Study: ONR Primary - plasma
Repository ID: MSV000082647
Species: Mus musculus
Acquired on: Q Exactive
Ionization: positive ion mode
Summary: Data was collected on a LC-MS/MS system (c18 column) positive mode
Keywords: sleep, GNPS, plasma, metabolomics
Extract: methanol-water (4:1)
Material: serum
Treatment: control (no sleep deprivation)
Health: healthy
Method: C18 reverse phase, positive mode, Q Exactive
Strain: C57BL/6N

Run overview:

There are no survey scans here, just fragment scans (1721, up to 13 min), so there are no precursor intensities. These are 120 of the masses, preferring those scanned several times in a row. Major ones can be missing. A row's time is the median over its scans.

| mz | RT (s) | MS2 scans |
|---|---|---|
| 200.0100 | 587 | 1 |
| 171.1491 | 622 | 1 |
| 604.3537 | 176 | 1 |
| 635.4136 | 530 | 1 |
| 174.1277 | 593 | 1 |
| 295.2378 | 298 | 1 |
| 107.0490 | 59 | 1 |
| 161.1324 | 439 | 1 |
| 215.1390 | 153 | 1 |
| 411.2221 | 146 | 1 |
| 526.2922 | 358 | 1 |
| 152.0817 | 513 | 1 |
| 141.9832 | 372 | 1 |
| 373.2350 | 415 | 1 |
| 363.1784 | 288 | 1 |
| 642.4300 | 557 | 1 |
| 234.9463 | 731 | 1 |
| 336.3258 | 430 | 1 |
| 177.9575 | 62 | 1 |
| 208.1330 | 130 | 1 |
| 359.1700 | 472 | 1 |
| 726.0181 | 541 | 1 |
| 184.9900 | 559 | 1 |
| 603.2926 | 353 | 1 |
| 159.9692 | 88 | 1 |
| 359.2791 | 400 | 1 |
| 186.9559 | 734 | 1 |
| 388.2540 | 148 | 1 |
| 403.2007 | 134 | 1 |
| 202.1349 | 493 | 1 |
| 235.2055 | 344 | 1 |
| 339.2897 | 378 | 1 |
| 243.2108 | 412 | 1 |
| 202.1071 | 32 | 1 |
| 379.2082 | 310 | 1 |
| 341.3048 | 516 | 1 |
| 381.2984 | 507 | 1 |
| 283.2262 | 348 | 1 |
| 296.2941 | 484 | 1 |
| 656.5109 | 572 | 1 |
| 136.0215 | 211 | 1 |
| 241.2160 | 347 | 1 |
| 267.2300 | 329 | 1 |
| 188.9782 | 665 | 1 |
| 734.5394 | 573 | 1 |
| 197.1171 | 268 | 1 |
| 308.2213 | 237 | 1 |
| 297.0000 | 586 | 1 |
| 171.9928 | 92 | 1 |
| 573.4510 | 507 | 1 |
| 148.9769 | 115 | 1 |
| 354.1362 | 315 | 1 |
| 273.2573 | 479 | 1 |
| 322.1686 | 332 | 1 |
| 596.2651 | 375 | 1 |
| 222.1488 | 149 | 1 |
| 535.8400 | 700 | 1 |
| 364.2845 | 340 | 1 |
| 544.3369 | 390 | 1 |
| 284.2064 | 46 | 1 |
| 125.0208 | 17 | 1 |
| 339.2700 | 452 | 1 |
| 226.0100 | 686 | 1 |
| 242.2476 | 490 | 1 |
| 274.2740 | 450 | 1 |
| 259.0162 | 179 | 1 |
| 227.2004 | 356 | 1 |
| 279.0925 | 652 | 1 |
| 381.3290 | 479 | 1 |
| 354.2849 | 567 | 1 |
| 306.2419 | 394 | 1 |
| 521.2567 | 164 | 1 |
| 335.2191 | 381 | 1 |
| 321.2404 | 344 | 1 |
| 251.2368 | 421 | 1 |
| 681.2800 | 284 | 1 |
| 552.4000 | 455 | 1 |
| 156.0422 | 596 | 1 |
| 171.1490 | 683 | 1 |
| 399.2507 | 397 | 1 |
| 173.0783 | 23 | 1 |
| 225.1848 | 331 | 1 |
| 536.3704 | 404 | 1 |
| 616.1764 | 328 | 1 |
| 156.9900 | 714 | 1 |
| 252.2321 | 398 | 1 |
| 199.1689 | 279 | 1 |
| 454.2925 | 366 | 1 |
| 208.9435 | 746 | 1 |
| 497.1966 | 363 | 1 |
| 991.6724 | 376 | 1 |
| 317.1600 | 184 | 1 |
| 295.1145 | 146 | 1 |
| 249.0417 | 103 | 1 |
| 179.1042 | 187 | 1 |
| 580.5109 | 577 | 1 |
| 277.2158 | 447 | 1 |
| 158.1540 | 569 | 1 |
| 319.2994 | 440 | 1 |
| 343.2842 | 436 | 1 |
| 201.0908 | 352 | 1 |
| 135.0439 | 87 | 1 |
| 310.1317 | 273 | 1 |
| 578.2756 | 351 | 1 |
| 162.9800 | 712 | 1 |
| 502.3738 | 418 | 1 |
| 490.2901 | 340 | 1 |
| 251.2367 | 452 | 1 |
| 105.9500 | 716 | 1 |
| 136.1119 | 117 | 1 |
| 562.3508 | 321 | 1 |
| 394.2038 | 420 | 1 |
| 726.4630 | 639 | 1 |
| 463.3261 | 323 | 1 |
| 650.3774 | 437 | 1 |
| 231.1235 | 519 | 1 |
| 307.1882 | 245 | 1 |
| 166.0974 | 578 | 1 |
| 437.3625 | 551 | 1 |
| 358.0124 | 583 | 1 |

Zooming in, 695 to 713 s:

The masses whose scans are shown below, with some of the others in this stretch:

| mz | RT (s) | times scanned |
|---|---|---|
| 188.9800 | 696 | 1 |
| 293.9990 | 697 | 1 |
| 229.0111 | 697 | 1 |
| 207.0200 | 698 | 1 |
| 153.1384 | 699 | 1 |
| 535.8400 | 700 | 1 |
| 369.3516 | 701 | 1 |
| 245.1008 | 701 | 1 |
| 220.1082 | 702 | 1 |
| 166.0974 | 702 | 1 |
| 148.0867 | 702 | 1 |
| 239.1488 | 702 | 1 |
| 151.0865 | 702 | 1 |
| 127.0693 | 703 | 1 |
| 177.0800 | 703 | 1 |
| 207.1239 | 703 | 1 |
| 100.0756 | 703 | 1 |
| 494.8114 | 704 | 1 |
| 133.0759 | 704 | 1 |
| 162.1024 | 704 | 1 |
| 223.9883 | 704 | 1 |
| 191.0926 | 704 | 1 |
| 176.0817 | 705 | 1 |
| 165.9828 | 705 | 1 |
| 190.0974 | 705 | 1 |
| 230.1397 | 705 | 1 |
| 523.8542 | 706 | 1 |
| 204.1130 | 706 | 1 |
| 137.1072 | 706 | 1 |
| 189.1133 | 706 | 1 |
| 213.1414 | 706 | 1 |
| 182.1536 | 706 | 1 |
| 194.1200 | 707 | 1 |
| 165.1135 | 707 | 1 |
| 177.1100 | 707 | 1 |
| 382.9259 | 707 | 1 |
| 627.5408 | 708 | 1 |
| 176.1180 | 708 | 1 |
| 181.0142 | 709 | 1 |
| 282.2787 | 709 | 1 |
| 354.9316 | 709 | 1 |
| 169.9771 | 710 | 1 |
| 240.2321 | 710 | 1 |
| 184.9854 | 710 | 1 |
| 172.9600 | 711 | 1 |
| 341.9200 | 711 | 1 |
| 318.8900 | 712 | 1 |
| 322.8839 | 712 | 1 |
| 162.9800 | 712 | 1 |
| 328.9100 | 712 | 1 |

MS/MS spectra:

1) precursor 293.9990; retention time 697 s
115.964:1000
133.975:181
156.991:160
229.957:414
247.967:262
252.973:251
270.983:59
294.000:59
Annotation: Reads as inorganic or metal-containing ion. Confidence 0.80.

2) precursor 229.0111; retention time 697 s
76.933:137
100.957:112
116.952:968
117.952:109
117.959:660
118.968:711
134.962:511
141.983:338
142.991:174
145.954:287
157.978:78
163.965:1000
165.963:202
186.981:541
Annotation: Reads as inorganic or metal-containing ion. Confidence 0.80.

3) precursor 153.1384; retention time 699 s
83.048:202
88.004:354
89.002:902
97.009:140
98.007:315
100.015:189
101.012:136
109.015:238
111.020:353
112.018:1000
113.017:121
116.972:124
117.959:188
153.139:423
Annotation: Tentative composition C9H17N2+. This ion alone may not settle the call. Much of the strong signal is not assigned to this ion.

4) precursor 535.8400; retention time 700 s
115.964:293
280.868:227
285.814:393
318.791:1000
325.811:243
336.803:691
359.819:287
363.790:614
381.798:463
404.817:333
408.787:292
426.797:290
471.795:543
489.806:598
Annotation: Reads as inorganic or metal-containing ion. Confidence 0.80.

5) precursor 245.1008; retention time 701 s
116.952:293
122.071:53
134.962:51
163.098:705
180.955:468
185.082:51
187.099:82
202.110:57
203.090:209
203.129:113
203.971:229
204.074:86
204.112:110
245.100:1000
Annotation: Mass differences fit C2H2O to 203.090. Fragments with one fitting formula: 163.098 C8H11N4+, 122.071 C6H8N3+.

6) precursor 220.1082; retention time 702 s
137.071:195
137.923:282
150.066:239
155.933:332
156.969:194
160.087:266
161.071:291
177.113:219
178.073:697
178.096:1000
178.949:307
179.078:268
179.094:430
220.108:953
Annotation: Tentative composition C11H14N3O2+. Confidence 0.53.
Peaks: 137.071 C7H9N2O+ (C4H5NO lost) | 150.066 C7H8N3O+ (C4H6O lost) | 160.087 C9H10N3+ (C2H4O2 lost) | 161.071 C9H9N2O+ (C2H5NO lost) | 178.073 C9H10N2O2+• | 179.094 C10H13NO2+• | 220.108 C11H14N3O2+ (precursor)

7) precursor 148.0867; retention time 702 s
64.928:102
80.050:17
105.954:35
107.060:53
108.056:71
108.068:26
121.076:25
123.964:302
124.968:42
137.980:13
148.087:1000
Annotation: Tentative composition C8H10N3+. Possibly formed in the source.

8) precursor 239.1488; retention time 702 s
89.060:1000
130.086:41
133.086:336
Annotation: [M+H]+ of C10H22O6, probably pentaethylene glycol, OCCOCCOCCOCCOCCO. Confidence 0.89. Class: Organooxygen compounds.
Chance of each structure for C10H22O6 [M+H]+: pentaethylene glycol, OCCOCCOCCOCCOCCO 0.89 | none of these 0.11
Peaks: 89.060 C4H9O2+ (piece *CCOCCO) | 133.086 C6H13O3+ (piece *CCOCCOCCO)

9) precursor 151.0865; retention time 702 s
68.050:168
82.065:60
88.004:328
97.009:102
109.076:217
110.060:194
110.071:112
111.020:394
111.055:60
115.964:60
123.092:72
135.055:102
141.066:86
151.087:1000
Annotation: Tentative composition C8H11N2O+.

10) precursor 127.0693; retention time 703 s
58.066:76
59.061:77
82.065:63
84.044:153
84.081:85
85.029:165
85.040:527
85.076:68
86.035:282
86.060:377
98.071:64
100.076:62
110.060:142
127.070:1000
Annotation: No confident match or formula.

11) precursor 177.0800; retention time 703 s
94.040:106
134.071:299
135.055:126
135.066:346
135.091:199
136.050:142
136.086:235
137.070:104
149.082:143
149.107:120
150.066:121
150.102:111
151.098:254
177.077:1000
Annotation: Unassigned.

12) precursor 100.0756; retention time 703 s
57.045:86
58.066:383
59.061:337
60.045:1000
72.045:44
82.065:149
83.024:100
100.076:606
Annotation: C5H10NO+; most likely C5H9NO as [M+H]+. No structure assigned. Confidence 0.86.
Chance of each structure for C5H9NO [M+H]+: N-[(Z)-prop-1-enyl]acetamide, CC=CNC(C)=O 0.07 | N-prop-1-en-2-ylacetamide, C=C(C)NC(C)=O 0.05 | none of these 0.88
Peaks: 58.066 C3H8N+ (C2H2O lost) | 60.045 C2H6NO+ (C3H4 lost) | 72.045 C3H6NO+ (C2H4 lost) | 82.065 C5H8N+ (H2O lost) | 100.076 C5H10NO+ (precursor)

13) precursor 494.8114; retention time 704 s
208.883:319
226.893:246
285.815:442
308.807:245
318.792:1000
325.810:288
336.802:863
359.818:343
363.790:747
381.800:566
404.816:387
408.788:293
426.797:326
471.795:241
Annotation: Reads as inorganic or metal-containing ion. Confidence 0.80.

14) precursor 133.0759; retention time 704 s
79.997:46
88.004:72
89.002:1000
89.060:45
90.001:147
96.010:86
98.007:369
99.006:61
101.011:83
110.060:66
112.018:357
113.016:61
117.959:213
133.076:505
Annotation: Composition C8H9N2+; not identified further. Possibly formed in the source. Much of the strong signal is not assigned to this ion.

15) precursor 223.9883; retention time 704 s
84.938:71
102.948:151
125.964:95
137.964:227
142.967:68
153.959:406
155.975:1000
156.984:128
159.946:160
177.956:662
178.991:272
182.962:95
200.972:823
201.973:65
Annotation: Reads as inorganic or metal-containing ion. Confidence 0.80.

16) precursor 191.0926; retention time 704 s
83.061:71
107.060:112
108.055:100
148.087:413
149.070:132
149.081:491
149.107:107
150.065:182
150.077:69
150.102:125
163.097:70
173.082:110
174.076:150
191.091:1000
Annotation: Composition C9H11N4O+; not identified further. This scan alone may not settle the call. Confidence 0.97.
Peaks: 83.061 C4H7N2+ | 107.060 C6H7N2+ (C3H4N2O lost) | 108.055 C5H6N3+ (C4H5NO lost) | 148.087 C8H10N3+ (HNCO lost) | 149.070 C8H9N2O+ (CH2N2 lost) | 149.081 C7H9N4+ (C2H2O lost) | 163.097 C8H11N4+ (CO lost) | 173.082 C9H9N4+ (H2O lost) | 191.091 C9H11N4O+ (precursor)

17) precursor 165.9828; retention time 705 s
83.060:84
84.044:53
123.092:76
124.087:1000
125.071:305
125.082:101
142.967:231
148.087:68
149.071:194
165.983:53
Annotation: Unknown.

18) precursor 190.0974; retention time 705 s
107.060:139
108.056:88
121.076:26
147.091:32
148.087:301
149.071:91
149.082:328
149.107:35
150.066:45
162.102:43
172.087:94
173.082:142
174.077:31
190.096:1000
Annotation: Mass differences fit H2O to 172.087, CO to 162.102, C2H2O to 148.087. Fragments with one fitting formula: 174.077 C8H8N5+, 172.087 C10H10N3+, 162.102 C9H12N3+, 149.082 C7H9N4+, 148.087 C8H10N3+, 147.091 C9H11N2+, 121.076 C7H9N2+, 108.056 C5H6N3+, 107.060 C6H7N2+.

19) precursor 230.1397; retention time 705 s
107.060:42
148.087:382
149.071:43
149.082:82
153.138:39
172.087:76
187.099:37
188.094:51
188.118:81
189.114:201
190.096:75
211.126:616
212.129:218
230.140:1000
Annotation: Composition C12H16N5+; not identified further.

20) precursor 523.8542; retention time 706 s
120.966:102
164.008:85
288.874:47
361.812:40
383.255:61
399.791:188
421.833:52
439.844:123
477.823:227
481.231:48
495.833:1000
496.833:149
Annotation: Reads as inorganic or metal-containing ion. Confidence 0.80.

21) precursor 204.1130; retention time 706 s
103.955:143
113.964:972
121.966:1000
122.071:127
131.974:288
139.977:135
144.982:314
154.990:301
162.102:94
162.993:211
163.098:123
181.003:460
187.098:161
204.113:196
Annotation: Tentative composition C11H14N3O+. This spectrum alone may not be enough to confirm it. Much of the strong signal is not assigned to this ion.

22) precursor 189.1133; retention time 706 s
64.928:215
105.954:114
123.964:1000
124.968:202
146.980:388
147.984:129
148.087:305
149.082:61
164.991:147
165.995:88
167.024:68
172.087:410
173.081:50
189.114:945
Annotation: Tentative composition C10H13N4+. This ion alone may not settle the call. Much of the strong signal is not assigned to this ion.

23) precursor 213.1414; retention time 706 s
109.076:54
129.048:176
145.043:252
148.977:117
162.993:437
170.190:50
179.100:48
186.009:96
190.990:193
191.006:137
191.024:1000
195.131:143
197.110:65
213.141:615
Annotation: Mass differences fit H2O to 195.131. Fragments with one fitting formula: 109.076 C6H9N2+.

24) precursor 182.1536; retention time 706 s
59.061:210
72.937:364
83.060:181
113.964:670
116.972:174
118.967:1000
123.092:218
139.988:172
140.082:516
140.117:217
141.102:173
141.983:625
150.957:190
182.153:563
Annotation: Fragments with one fitting formula: 123.092 C7H11N2+.

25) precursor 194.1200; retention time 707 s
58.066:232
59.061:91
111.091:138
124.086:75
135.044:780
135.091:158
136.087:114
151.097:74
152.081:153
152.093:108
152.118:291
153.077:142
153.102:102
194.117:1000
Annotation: Fragments with one fitting formula: 58.066 C3H8N+.

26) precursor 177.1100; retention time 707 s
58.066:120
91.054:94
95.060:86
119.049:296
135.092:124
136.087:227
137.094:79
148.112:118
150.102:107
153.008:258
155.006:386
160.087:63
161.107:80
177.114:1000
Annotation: Fragments with one fitting formula: 95.060 C5H7N2+, 58.066 C3H8N+.

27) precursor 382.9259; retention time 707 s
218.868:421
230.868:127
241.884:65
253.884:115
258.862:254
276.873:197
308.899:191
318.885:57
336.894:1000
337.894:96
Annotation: Reads as inorganic or metal-containing ion. Confidence 0.80.

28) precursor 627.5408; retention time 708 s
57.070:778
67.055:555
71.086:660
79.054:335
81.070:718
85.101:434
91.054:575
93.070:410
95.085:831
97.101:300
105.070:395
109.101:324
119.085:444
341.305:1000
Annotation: Fragments with one fitting formula: 119.085 C9H11+, 109.101 C8H13+, 105.070 C8H9+, 97.101 C7H13+, 95.085 C7H11+, 93.070 C7H9+, 91.054 C7H7+, 85.101 C6H13+, 81.070 C6H9+, 79.054 C6H7+, 71.086 C5H11+, 67.055 C5H7+, 57.070 C4H9+. Formula candidates: C35H71N4O5+ 0.18.

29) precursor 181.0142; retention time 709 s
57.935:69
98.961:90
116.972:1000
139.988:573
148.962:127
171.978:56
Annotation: Reads as inorganic or metal-containing ion. Confidence 0.80.

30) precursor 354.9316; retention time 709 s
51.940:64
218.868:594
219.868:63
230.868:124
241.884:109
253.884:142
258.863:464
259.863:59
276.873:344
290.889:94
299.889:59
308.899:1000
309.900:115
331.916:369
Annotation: Reads as inorganic or metal-containing ion. Confidence 0.80.

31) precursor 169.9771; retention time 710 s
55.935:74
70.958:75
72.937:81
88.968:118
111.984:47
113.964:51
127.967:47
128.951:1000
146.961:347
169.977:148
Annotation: Reads as inorganic or metal-containing ion. Confidence 0.80.

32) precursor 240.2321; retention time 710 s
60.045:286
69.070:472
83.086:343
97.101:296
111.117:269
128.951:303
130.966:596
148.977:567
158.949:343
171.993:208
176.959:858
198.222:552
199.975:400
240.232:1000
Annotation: Tentative composition C15H30NO+.

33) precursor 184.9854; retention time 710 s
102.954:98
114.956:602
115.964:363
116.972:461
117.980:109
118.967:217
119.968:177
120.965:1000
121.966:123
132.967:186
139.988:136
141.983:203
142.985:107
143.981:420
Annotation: Reads as inorganic or metal-containing ion. Confidence 0.80.

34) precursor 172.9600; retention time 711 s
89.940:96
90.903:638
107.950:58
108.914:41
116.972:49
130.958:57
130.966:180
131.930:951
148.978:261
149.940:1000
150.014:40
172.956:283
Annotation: Reads as inorganic or metal-containing ion. Confidence 0.80.

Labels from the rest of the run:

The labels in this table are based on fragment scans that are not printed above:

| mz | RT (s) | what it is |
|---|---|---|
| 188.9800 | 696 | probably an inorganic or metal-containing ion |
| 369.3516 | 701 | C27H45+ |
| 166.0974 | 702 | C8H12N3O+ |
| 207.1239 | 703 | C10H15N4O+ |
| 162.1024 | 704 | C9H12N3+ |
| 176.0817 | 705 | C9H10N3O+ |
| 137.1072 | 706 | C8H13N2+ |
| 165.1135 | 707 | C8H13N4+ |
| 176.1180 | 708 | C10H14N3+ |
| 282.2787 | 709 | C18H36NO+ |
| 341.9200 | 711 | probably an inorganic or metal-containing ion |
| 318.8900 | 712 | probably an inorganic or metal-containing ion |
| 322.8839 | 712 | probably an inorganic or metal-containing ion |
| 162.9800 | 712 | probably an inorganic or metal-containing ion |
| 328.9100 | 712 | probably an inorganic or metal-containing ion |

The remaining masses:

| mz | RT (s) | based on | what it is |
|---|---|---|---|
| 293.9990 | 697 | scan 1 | probably an inorganic or metal-containing ion |
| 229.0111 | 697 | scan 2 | probably an inorganic or metal-containing ion |
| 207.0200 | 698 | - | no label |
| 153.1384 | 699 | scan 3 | tentatively C9H17N2+ (the spectrum may be mixed) |
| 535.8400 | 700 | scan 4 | probably an inorganic or metal-containing ion |
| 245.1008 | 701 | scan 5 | no label |
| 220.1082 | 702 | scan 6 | tentatively C11H14N3O2+ |
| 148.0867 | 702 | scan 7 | tentatively C8H10N3+ |
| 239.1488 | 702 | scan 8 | likely pentaethylene glycol, C10H22O6 [M+H]+, usually a lab contaminant |
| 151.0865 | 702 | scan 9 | tentatively C8H11N2O+ |
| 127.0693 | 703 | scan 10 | no label |
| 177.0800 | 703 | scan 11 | no label |
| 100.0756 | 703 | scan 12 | probably C5H9NO [M+H]+ |
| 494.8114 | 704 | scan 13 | probably an inorganic or metal-containing ion |
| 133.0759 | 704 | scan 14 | probably C8H9N2+ (the spectrum may be mixed) |
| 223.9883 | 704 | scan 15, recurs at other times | probably an inorganic or metal-containing ion (perhaps background, or a peak's tail) |
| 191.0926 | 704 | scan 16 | probably C9H11N4O+ |
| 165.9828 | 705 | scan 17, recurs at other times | no label (perhaps background, or a peak's tail) |
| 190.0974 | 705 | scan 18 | no label |
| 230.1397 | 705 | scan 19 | probably C12H16N5+ |
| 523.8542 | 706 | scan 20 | probably an inorganic or metal-containing ion |
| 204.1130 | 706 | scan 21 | tentatively C11H14N3O+ (the spectrum may be mixed) |
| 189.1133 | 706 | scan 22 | tentatively C10H13N4+ (the spectrum may be mixed) |
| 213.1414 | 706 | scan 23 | no label |
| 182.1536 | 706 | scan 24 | no label |
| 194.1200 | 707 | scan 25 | no label |
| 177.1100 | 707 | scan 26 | no label |
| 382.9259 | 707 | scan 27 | probably an inorganic or metal-containing ion |
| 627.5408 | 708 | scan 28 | no label |
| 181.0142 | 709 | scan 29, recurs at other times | probably an inorganic or metal-containing ion (perhaps background, or a peak's tail) |
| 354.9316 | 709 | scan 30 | probably an inorganic or metal-containing ion |
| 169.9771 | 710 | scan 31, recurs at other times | probably an inorganic or metal-containing ion (perhaps background, or a peak's tail) |
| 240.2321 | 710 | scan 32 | tentatively C15H30NO+ |
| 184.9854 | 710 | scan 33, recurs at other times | probably an inorganic or metal-containing ion (perhaps background, or a peak's tail) |
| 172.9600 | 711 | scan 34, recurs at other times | probably an inorganic or metal-containing ion (perhaps background, or a peak's tail) |